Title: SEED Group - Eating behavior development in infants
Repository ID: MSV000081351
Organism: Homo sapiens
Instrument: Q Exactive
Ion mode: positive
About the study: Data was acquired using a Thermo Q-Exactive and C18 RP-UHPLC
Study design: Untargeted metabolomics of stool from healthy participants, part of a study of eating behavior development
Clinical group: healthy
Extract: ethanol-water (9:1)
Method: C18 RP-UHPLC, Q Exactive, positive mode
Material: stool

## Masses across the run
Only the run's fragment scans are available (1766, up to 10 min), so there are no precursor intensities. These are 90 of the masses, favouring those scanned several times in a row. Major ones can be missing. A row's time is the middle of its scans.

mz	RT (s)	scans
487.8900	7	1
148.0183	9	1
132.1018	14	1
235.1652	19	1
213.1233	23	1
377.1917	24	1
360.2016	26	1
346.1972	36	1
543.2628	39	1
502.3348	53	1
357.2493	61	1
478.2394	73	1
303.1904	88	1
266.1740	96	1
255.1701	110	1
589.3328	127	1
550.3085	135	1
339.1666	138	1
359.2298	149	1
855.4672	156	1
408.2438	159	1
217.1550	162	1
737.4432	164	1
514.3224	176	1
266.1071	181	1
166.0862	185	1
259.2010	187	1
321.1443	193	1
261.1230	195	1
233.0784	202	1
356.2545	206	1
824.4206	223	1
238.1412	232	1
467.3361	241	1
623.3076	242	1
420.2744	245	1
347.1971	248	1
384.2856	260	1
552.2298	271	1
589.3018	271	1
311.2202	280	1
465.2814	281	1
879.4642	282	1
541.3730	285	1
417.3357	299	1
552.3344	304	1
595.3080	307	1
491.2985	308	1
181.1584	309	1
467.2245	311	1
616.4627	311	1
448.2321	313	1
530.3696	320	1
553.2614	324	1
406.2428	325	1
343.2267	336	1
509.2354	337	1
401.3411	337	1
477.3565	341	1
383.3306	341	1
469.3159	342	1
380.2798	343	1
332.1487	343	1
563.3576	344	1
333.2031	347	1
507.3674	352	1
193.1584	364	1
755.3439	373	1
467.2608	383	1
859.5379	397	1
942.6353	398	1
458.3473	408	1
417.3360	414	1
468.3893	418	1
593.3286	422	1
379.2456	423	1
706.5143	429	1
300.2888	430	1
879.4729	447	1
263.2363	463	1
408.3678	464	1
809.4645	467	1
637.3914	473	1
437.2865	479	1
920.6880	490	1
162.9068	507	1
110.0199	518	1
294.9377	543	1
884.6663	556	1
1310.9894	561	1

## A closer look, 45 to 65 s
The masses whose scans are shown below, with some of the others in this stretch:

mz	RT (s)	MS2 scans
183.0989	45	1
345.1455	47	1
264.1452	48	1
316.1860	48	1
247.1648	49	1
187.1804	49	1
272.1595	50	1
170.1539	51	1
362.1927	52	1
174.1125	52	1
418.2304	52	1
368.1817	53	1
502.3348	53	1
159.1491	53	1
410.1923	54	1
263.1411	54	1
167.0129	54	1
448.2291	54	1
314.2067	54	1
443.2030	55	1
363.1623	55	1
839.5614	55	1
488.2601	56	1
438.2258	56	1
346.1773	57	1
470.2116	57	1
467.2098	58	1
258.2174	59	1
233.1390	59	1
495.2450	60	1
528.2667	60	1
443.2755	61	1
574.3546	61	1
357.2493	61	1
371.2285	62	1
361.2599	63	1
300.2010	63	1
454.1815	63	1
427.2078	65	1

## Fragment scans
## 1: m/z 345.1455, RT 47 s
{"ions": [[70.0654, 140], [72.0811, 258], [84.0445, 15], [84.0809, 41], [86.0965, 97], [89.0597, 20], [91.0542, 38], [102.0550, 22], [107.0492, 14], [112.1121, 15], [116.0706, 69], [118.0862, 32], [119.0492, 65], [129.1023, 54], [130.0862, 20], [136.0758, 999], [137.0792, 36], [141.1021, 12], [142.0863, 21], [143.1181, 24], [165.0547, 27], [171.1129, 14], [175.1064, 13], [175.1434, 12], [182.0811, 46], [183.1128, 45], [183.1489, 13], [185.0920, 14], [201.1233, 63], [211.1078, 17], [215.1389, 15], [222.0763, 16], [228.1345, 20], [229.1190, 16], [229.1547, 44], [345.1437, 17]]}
Formula C18H20N2O5, ion [M+H]+. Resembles Tyr-Tyr (NC(Cc1ccc(O)cc1)C(=O)NC(Cc1ccc(O)cc1)C(=O)O) but not peak for peak; possibly an isomer. Class: Organic acids and derivatives > Carboxylic acids and derivatives.
Peaks:
345.1437 = C18H21N2O5+ precursor
222.0763 = C11H12NO4+
182.0811 = C9H12NO3+
165.0547 = C9H9O3+
136.0758 = C8H10NO+
119.0492 = C8H7O+
107.0492 = C7H7O+
91.0542 = C7H7+

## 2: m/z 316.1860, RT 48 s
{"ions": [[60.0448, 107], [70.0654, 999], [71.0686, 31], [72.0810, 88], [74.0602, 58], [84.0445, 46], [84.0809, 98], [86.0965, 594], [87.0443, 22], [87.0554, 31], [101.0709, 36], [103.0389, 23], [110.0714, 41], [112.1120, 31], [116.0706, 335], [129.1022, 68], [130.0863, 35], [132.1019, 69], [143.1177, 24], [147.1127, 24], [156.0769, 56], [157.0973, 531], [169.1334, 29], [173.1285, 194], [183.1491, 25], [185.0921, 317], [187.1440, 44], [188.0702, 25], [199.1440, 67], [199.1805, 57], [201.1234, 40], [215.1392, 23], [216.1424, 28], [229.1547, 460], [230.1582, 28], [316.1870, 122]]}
Likely formula C14H25N3O5 ([M+H]+, ion C14H26N3O5+).
Peaks:
316.1870 = C14H26N3O5+ precursor
229.1547 = C11H21N2O3+
199.1805 = C11H23N2O+
199.1440 = C10H19N2O2+
187.1440 = C9H19N2O2+
185.0921 = C8H13N2O3+
173.1285 = C8H17N2O2+
157.0973 = C7H13N2O2+
156.0769 = C6H10N3O2+
132.1019 = C6H14NO2+
129.1022 = C6H13N2O+
116.0706 = C5H10NO2+
110.0714 = C5H8N3+
86.0965 = C5H12N+
84.0809 = C5H10N+
84.0445 = C4H6NO+
74.0602 = C3H8NO+
72.0810 = C4H10N+
70.0654 = C4H8N+
60.0448 = C2H6NO+
Candidates for C14H25N3O5 [M+H]+, with the chance of each:
Ser-Pro-Leu, CC(C)CC(NC(=O)C1CCCN1C(=O)C(N)CO)C(=O)O, p=12%
Ser-Pro-Ile, CCC(C)C(NC(=O)C1CCCN1C(=O)C(N)CO)C(=O)O, p=6%
something else, p=82%

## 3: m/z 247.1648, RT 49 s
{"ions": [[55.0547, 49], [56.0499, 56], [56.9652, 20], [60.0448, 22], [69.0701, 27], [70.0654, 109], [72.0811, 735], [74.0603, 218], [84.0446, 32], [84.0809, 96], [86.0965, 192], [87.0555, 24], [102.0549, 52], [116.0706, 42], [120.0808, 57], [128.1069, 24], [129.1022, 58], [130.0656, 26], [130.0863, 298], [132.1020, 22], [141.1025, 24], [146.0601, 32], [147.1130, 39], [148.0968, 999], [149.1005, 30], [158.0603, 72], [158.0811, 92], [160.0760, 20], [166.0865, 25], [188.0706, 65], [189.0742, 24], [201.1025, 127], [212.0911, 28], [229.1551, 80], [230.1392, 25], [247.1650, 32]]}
Tentatively CCOC(=O)C(NC(=O)C(N)C(C)C)C(C)O or a related isomer (C11H22N2O4, [M+H]+). Likely class: Carboxylic acids and derivatives.
Peaks:
247.1650 = C11H23N2O4+ precursor
229.1551 = C11H21N2O3+
158.0811 = C7H12NO3+
148.0968 = C6H14NO3+
130.0863 = C6H12NO2+
129.1022 = C6H13N2O+
120.0808 = C8H10N+
116.0706 = C5H10NO2+
102.0549 = C4H8NO2+
86.0965 = C5H12N+
84.0809 = C5H10N+
74.0603 = C3H8NO+
72.0811 = C4H10N+
70.0654 = C4H8N+
56.0499 = C3H6N+
55.0547 = C4H7+

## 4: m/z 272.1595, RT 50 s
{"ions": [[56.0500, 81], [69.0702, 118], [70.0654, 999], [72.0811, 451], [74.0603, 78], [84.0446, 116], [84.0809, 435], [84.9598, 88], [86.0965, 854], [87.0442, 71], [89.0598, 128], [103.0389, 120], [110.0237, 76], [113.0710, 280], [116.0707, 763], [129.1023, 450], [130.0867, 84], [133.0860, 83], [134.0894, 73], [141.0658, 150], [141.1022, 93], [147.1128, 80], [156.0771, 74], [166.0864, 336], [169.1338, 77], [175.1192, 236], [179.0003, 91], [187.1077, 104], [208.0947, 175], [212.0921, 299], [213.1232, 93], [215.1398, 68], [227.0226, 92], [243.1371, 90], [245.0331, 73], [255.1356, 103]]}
Tentative composition C12H22N3O4+. Likely class: Carboxylic acids and derivatives.
Peaks:
215.1398 = C10H19N2O3+
213.1232 = C10H17N2O3+
212.0921 = C10H14NO4+
187.1077 = C8H15N2O3+
169.1338 = C9H17N2O+
166.0864 = C9H12NO2+
156.0771 = C6H10N3O2+
147.1128 = C6H15N2O2+
141.1022 = C7H13N2O+
141.0658 = C6H9N2O2+
133.0860 = C6H13O3+
130.0867 = C6H12NO2+
129.1023 = C6H13N2O+
116.0707 = C5H10NO2+
113.0710 = C5H9N2O+
110.0237 = C5H4NO2+
103.0389 = C4H7O3+
89.0598 = C4H9O2+
87.0442 = C4H7O2+
86.0965 = C5H12N+
84.0809 = C5H10N+
84.0446 = C4H6NO+
74.0603 = C3H8NO+
72.0811 = C4H10N+
70.0654 = C4H8N+
69.0702 = C5H9+
56.0500 = C3H6N+

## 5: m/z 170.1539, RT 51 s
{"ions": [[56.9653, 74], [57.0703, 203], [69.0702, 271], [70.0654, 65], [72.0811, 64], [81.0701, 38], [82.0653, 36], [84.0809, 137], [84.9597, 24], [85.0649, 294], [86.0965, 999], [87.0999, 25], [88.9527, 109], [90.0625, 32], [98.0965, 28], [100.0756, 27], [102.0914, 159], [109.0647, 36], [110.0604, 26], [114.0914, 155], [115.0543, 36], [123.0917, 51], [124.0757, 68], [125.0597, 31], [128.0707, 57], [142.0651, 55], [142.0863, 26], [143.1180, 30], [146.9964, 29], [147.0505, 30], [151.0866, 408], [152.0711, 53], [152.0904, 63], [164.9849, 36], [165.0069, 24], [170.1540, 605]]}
Ion formula C10H20NO+; adduct and structure open.
Peaks:
170.1540 = C10H20NO+ precursor
114.0914 = C6H12NO+
102.0914 = C5H12NO+
86.0965 = C5H12N+
85.0649 = C5H9O+
84.0809 = C5H10N+
72.0811 = C4H10N+
70.0654 = C4H8N+
69.0702 = C5H9+
57.0703 = C4H9+

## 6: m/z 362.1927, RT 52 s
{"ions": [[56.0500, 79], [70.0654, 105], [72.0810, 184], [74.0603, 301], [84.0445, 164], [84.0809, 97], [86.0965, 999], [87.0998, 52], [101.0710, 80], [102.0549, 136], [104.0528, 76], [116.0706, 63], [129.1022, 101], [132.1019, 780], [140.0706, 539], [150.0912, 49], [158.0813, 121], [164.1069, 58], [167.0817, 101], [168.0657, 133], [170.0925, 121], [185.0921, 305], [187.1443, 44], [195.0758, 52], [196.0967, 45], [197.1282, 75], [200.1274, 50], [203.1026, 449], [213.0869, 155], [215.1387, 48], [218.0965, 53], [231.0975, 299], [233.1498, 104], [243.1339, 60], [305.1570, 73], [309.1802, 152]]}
Likely formula C15H27N3O7 ([M+H]+, ion C15H28N3O7+).
Peaks:
243.1339 = C11H19N2O4+
233.1498 = C10H21N2O4+
231.0975 = C9H15N2O5+
215.1387 = C10H19N2O3+
213.0869 = C9H13N2O4+
203.1026 = C8H15N2O4+
200.1274 = C10H18NO3+
197.1282 = C10H17N2O2+
196.0967 = C10H14NO3+
195.0758 = C9H11N2O3+
187.1443 = C9H19N2O2+
185.0921 = C8H13N2O3+
170.0925 = C7H12N3O2+
168.0657 = C8H10NO3+
167.0817 = C8H11N2O2+
164.1069 = C10H14NO+
158.0813 = C7H12NO3+
150.0912 = C9H12NO+
140.0706 = C7H10NO2+
132.1019 = C6H14NO2+
129.1022 = C6H13N2O+
116.0706 = C5H10NO2+
102.0549 = C4H8NO2+
101.0710 = C4H9N2O+
86.0965 = C5H12N+
84.0809 = C5H10N+
84.0445 = C4H6NO+
74.0603 = C3H8NO+
72.0810 = C4H10N+
70.0654 = C4H8N+
56.0500 = C3H6N+

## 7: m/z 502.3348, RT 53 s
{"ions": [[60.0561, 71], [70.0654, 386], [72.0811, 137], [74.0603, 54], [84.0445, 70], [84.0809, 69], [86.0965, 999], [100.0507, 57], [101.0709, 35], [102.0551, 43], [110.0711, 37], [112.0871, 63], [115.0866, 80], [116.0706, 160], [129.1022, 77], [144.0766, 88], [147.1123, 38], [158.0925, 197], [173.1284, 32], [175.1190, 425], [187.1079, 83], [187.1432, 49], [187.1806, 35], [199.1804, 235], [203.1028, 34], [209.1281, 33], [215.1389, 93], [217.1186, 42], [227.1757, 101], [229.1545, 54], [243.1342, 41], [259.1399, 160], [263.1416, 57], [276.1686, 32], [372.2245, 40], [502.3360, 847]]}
Fragments with one fitting formula: 144.0766 C5H10N3O2+, 129.1022 C6H13N2O+, 116.0706 C5H10NO2+, 115.0866 C5H11N2O+, 86.0965 C5H12N+, 84.0809 C5H10N+, 84.0445 C4H6NO+, 74.0603 C3H8NO+, 72.0811 C4H10N+, 70.0654 C4H8N+.

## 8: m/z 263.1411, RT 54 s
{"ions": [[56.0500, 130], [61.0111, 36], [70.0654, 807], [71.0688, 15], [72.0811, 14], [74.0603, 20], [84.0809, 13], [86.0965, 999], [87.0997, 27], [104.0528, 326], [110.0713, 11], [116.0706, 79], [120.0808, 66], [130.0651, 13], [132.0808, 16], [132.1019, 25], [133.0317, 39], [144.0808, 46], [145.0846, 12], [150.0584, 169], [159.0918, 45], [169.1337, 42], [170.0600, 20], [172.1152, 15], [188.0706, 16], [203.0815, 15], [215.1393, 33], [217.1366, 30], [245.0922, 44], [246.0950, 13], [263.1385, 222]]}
Ion formula C11H23N2O3S+; adduct and structure open. Likely class: Carboxylic acids and derivatives.
Peaks:
169.1337 = C9H17N2O+
159.0918 = C10H11N2+
150.0584 = C5H12NO2S+
144.0808 = C10H10N+
120.0808 = C8H10N+
116.0706 = C5H10NO2+
104.0528 = C4H10NS+
86.0965 = C5H12N+
70.0654 = C4H8N+
56.0500 = C3H6N+

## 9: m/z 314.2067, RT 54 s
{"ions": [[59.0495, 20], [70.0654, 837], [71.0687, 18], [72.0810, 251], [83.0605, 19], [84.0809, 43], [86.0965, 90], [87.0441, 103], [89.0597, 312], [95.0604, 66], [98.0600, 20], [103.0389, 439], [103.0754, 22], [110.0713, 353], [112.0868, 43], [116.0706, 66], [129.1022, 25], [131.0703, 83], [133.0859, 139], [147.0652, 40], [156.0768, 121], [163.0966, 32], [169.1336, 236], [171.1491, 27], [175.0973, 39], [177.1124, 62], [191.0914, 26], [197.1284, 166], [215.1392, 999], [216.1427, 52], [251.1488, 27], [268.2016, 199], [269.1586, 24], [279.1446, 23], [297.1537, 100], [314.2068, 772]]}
Likely formula C15H27N3O4 ([M+H]+, ion C15H28N3O4+).
Peaks:
314.2068 = C15H28N3O4+ precursor
268.2016 = C14H26N3O2+
215.1392 = C10H19N2O3+
197.1284 = C10H17N2O2+
169.1336 = C9H17N2O+
156.0768 = C6H10N3O2+
131.0703 = C6H11O3+
116.0706 = C5H10NO2+
112.0868 = C5H10N3+
110.0713 = C5H8N3+
103.0389 = C4H7O3+
95.0604 = C5H7N2+
87.0441 = C4H7O2+
86.0965 = C5H12N+
84.0809 = C5H10N+
72.0810 = C4H10N+
70.0654 = C4H8N+

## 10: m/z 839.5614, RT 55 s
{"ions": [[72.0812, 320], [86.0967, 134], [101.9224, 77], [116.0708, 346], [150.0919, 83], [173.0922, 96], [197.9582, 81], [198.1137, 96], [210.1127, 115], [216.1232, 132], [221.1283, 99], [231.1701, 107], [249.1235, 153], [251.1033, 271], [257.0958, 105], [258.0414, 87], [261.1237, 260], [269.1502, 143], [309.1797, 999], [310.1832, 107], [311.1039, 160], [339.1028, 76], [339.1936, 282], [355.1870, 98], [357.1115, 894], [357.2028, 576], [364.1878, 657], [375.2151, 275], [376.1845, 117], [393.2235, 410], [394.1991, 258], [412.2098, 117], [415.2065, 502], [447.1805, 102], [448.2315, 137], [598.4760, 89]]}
Fragments with one fitting formula: 173.0922 C7H13N2O3+, 150.0919 C9H12NO+, 116.0708 C5H10NO2+, 86.0967 C5H12N+, 72.0812 C4H10N+.

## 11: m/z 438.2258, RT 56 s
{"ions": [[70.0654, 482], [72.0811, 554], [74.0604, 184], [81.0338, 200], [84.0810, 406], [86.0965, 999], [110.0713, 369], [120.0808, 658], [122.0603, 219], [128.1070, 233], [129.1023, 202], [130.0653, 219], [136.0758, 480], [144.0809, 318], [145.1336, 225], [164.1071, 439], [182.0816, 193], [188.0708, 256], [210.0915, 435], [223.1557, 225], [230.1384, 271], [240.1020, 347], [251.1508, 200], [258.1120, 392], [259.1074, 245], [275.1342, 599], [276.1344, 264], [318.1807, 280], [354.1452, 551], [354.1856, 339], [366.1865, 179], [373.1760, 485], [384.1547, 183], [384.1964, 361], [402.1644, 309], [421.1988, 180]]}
Mass differences fit NH3 to 421.1988. Fragments with one fitting formula: 164.1071 C10H14NO+, 145.1336 C7H17N2O+, 144.0809 C10H10N+, 136.0758 C8H10NO+, 130.0653 C9H8N+, 129.1023 C6H13N2O+, 128.1070 C7H14NO+, 122.0603 C7H8NO+, 120.0808 C8H10N+, 110.0713 C5H8N3+, 86.0965 C5H12N+, 84.0810 C5H10N+, 81.0338 C5H5O+, 74.0604 C3H8NO+, 72.0811 C4H10N+, 70.0654 C4H8N+. Formula candidates: C18H36N3O7S+ 0.42.

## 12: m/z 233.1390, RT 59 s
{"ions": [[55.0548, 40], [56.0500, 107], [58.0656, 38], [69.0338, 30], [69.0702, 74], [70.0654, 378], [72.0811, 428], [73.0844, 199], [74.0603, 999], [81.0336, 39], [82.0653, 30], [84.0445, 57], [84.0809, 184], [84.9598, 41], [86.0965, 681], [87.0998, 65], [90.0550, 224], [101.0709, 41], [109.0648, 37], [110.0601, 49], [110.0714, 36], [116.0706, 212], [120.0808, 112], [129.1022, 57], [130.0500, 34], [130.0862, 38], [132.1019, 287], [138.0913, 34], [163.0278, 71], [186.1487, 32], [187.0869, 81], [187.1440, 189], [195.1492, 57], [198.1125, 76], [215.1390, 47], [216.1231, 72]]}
Tentative composition C12H17N4O+.
Peaks:
187.0869 = C11H11N2O+
129.1022 = C6H13N2O+
120.0808 = C8H10N+
110.0601 = C6H8NO+
101.0709 = C4H9N2O+
86.0965 = C5H12N+
84.0809 = C5H10N+
84.0445 = C4H6NO+
74.0603 = C3H8NO+
72.0811 = C4H10N+
70.0654 = C4H8N+
69.0702 = C5H9+
56.0500 = C3H6N+
55.0548 = C4H7+

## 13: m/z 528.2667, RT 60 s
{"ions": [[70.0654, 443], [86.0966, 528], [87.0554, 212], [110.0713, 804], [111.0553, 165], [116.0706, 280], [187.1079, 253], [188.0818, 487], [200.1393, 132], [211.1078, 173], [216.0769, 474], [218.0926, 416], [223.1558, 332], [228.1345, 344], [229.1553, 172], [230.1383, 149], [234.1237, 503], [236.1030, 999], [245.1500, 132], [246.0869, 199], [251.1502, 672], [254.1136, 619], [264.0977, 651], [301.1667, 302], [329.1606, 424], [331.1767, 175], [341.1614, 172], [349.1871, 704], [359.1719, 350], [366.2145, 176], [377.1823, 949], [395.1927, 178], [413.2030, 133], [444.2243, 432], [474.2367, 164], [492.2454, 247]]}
Likely formula C23H37N5O9 ([M+H]+, ion C23H38N5O9+). Likely class: Carboxylic acids and derivatives.
Peaks:
492.2454 = C23H34N5O7+
474.2367 = C23H32N5O6+
413.2030 = C18H29N4O7+
395.1927 = C18H27N4O6+
366.2145 = C17H28N5O4+
341.1614 = C20H23NO4+•
329.1606 = C16H25O7+
301.1667 = C16H21N4O2+
264.0977 = C12H14N3O4+
254.1136 = C11H16N3O4+
251.1502 = C12H19N4O2+
246.0869 = C12H12N3O3+
245.1500 = C11H21N2O4+
236.1030 = C11H14N3O3+
234.1237 = C12H16N3O2+
230.1383 = C11H20NO4+
229.1553 = C11H21N2O3+
228.1345 = C10H18N3O3+
223.1558 = C11H19N4O+
218.0926 = C11H12N3O2+
216.0769 = C11H10N3O2+
211.1078 = C10H15N2O3+
200.1393 = C9H18N3O2+
188.0818 = C10H10N3O+
187.1079 = C8H15N2O3+
116.0706 = C5H10NO2+
111.0553 = C5H7N2O+
110.0713 = C5H8N3+
87.0554 = C3H7N2O+
86.0966 = C5H12N+
70.0654 = C4H8N+
Candidates for C23H37N5O9 [M+H]+, with the chance of each:
CC(C)CC(NC(=O)C(Cc1cnc[nH]1)NCC(=O)C(O)C(O)C(O)CO)C(=O)N1CCCC1C(=O)O (in silico), p=15%
CCC(C)C(NC(=O)C(Cc1cnc[nH]1)NCC(=O)C(O)C(O)C(O)CO)C(=O)N1CCCC1C(=O)O (in silico), p=5%
something else, p=80%

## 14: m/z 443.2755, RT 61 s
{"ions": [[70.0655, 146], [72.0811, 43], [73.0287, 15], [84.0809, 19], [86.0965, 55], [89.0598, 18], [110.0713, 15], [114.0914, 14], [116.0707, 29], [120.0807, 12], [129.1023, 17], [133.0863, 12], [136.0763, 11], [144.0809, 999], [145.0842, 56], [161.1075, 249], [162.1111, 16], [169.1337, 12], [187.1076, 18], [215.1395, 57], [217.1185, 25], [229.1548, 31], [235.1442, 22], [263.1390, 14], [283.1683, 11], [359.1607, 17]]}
Fragments with one fitting formula: 161.1075 C10H13N2+, 144.0809 C10H10N+, 86.0965 C5H12N+, 70.0655 C4H8N+.

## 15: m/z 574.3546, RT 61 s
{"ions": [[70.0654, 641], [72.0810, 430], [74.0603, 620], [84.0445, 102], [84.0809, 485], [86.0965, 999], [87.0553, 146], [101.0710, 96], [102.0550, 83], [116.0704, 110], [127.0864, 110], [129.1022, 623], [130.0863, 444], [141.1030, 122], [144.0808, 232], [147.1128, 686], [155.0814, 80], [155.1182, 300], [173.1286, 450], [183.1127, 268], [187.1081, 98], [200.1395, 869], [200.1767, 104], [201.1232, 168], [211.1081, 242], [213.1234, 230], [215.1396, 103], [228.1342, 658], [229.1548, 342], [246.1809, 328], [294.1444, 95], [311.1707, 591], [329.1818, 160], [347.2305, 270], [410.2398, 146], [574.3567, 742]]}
Likely formula C25H47N7O8 ([M+H]+, ion C25H48N7O8+). Likely class: Carboxylic acids and derivatives.
Peaks:
574.3567 = C25H48N7O8+ precursor
410.2398 = C19H32N5O5+
329.1818 = C14H25N4O5+
294.1444 = C14H20N3O4+
246.1809 = C11H24N3O3+
229.1548 = C11H21N2O3+
228.1342 = C10H18N3O3+
215.1396 = C10H19N2O3+
213.1234 = C10H17N2O3+
211.1081 = C10H15N2O3+
201.1232 = C9H17N2O3+
200.1395 = C9H18N3O2+
187.1081 = C8H15N2O3+
183.1127 = C9H15N2O2+
173.1286 = C8H17N2O2+
155.1182 = C8H15N2O+
155.0814 = C7H11N2O2+
147.1128 = C6H15N2O2+
144.0808 = C10H10N+
141.1030 = C7H13N2O+
130.0863 = C6H12NO2+
129.1022 = C6H13N2O+
127.0864 = C6H11N2O+
116.0704 = C5H10NO2+
102.0550 = C4H8NO2+
101.0710 = C4H9N2O+
87.0553 = C3H7N2O+
86.0965 = C5H12N+
84.0809 = C5H10N+
84.0445 = C4H6NO+
74.0603 = C3H8NO+
72.0810 = C4H10N+
70.0654 = C4H8N+

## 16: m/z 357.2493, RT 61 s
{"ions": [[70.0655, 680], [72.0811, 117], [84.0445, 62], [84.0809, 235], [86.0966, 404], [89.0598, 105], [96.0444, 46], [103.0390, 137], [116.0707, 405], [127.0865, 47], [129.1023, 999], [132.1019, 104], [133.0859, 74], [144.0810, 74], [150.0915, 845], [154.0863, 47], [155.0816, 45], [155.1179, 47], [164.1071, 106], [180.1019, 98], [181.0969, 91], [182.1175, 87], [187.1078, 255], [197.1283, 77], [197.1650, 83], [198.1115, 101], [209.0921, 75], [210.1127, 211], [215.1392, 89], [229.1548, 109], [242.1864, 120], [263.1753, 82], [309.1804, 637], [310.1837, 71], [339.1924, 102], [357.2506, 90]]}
Likely formula C17H32N4O4 ([M+H]+, ion C17H33N4O4+).
Peaks:
357.2506 = C17H33N4O4+ precursor
263.1753 = C15H23N2O2+
242.1864 = C12H24N3O2+
229.1548 = C11H21N2O3+
215.1392 = C10H19N2O3+
210.1127 = C11H16NO3+
198.1115 = C10H16NO3+
197.1650 = C11H21N2O+
197.1283 = C10H17N2O2+
187.1078 = C8H15N2O3+
182.1175 = C10H16NO2+
181.0969 = C9H13N2O2+
180.1019 = C10H14NO2+
164.1071 = C10H14NO+
155.1179 = C8H15N2O+
155.0816 = C7H11N2O2+
154.0863 = C8H12NO2+
150.0915 = C9H12NO+
144.0810 = C10H10N+
132.1019 = C6H14NO2+
129.1023 = C6H13N2O+
127.0865 = C6H11N2O+
116.0707 = C5H10NO2+
103.0390 = C4H7O3+
96.0444 = C5H6NO+
86.0966 = C5H12N+
84.0809 = C5H10N+
84.0445 = C4H6NO+
72.0811 = C4H10N+
70.0655 = C4H8N+

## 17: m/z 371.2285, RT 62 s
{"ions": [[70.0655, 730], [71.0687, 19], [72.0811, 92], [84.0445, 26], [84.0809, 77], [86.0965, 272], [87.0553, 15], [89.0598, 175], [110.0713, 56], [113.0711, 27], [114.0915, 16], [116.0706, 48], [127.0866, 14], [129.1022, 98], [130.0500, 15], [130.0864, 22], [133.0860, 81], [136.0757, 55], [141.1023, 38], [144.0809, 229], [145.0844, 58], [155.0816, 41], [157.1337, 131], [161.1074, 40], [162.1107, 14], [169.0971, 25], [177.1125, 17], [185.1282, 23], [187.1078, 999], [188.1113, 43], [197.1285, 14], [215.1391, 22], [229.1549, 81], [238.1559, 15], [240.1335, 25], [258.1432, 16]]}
Likely formula C17H30N4O5 ([M+H]+, ion C17H31N4O5+). Likely class: Polypeptides.
Peaks:
229.1549 = C11H21N2O3+
187.1078 = C8H15N2O3+
157.1337 = C8H17N2O+
155.0816 = C7H11N2O2+
144.0809 = C10H10N+
136.0757 = C8H10NO+
129.1022 = C6H13N2O+
116.0706 = C5H10NO2+
110.0713 = C5H8N3+
86.0965 = C5H12N+
84.0809 = C5H10N+
72.0811 = C4H10N+
70.0655 = C4H8N+

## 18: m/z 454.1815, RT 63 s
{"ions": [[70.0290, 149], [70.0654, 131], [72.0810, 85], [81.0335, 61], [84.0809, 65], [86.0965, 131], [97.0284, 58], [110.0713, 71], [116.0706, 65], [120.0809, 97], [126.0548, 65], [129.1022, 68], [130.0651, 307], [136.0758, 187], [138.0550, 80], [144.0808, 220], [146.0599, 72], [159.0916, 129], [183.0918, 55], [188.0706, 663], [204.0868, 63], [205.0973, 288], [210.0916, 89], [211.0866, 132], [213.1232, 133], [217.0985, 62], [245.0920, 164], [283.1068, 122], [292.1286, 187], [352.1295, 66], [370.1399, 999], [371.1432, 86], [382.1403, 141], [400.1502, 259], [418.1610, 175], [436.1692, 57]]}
Likely formula C20H27N3O9 ([M+H]+, ion C20H28N3O9+). Likely class: Carboxylic acids and derivatives.
Peaks:
436.1692 = C20H26N3O8+
418.1610 = C20H24N3O7+
400.1502 = C20H22N3O6+
382.1403 = C20H20N3O5+
370.1399 = C19H20N3O5+
352.1295 = C19H18N3O4+
292.1286 = C14H18N3O4+
245.0920 = C13H13N2O3+
213.1232 = C10H17N2O3+
211.0866 = C13H11N2O+
210.0916 = C14H12NO+
205.0973 = C11H13N2O2+
204.0868 = C8H14NO5+
188.0706 = C11H10NO2+
183.0918 = C12H11N2+
159.0916 = C10H11N2+
146.0599 = C9H8NO+
144.0808 = C10H10N+
138.0550 = C7H8NO2+
136.0758 = C8H10NO+
130.0651 = C9H8N+
129.1022 = C6H13N2O+
126.0548 = C6H8NO2+
120.0809 = C8H10N+
116.0706 = C5H10NO2+
110.0713 = C5H8N3+
97.0284 = C5H5O2+
86.0965 = C5H12N+
84.0809 = C5H10N+
81.0335 = C5H5O+
72.0810 = C4H10N+
70.0654 = C4H8N+
70.0290 = C3H4NO+
Candidates for C20H27N3O9 [M+H]+, with the chance of each:
O=C(O)C(Cc1c[nH]c2ccccc12)NC(=O)C(CO)NCC(=O)C(O)C(O)C(O)CO (in silico), p=11%
O=C(O)C(Cc1c[nH]c2ccccc12)NC(=O)C(CO)NCC1(O)OC(CO)C(O)C1O (in silico), p=3%
something else, p=86%

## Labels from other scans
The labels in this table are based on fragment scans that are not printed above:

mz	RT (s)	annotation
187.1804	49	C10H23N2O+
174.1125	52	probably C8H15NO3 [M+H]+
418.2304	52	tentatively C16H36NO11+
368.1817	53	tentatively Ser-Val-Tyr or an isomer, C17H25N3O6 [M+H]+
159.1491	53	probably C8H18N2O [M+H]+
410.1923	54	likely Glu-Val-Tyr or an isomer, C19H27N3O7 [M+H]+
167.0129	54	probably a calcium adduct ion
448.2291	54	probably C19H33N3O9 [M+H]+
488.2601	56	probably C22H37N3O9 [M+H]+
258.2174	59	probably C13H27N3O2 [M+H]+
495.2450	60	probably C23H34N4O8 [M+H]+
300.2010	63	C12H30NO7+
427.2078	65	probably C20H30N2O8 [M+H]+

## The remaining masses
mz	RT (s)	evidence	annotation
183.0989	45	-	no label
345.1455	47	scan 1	tentatively Tyr-Tyr or an isomer, C18H20N2O5 [M+H]+
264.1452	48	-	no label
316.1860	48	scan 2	probably C14H25N3O5 [M+H]+
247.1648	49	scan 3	tentatively CCOC(=O)C(NC(=O)C(N)C(C)C)C(C)O or an isomer, C11H22N2O4 [M+H]+
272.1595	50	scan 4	tentatively C12H22N3O4+
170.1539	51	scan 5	C10H20NO+
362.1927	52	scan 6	probably C15H27N3O7 [M+H]+
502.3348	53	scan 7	no label
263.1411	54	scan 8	C11H23N2O3S+
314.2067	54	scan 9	probably C15H27N3O4 [M+H]+
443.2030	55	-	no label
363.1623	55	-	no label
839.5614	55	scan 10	no label
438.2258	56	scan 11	no label
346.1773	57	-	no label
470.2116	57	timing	probably [M+Na]+ of the molecule that gives 448.2291 (C19H33N3O9)
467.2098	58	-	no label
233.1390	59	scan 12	tentatively C12H17N4O+
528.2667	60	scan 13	probably C23H37N5O9 [M+H]+
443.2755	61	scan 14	no label
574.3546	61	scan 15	probably C25H47N7O8 [M+H]+
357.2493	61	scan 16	probably C17H32N4O4 [M+H]+
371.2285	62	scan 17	probably C17H30N4O5 [M+H]+
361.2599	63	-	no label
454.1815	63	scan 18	probably C20H27N3O9 [M+H]+

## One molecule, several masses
- At 54 s, 2 masses probably come from one molecule, C19H33N3O9: 448.2291 [M+H]+ and 470.2116 [M+Na]+.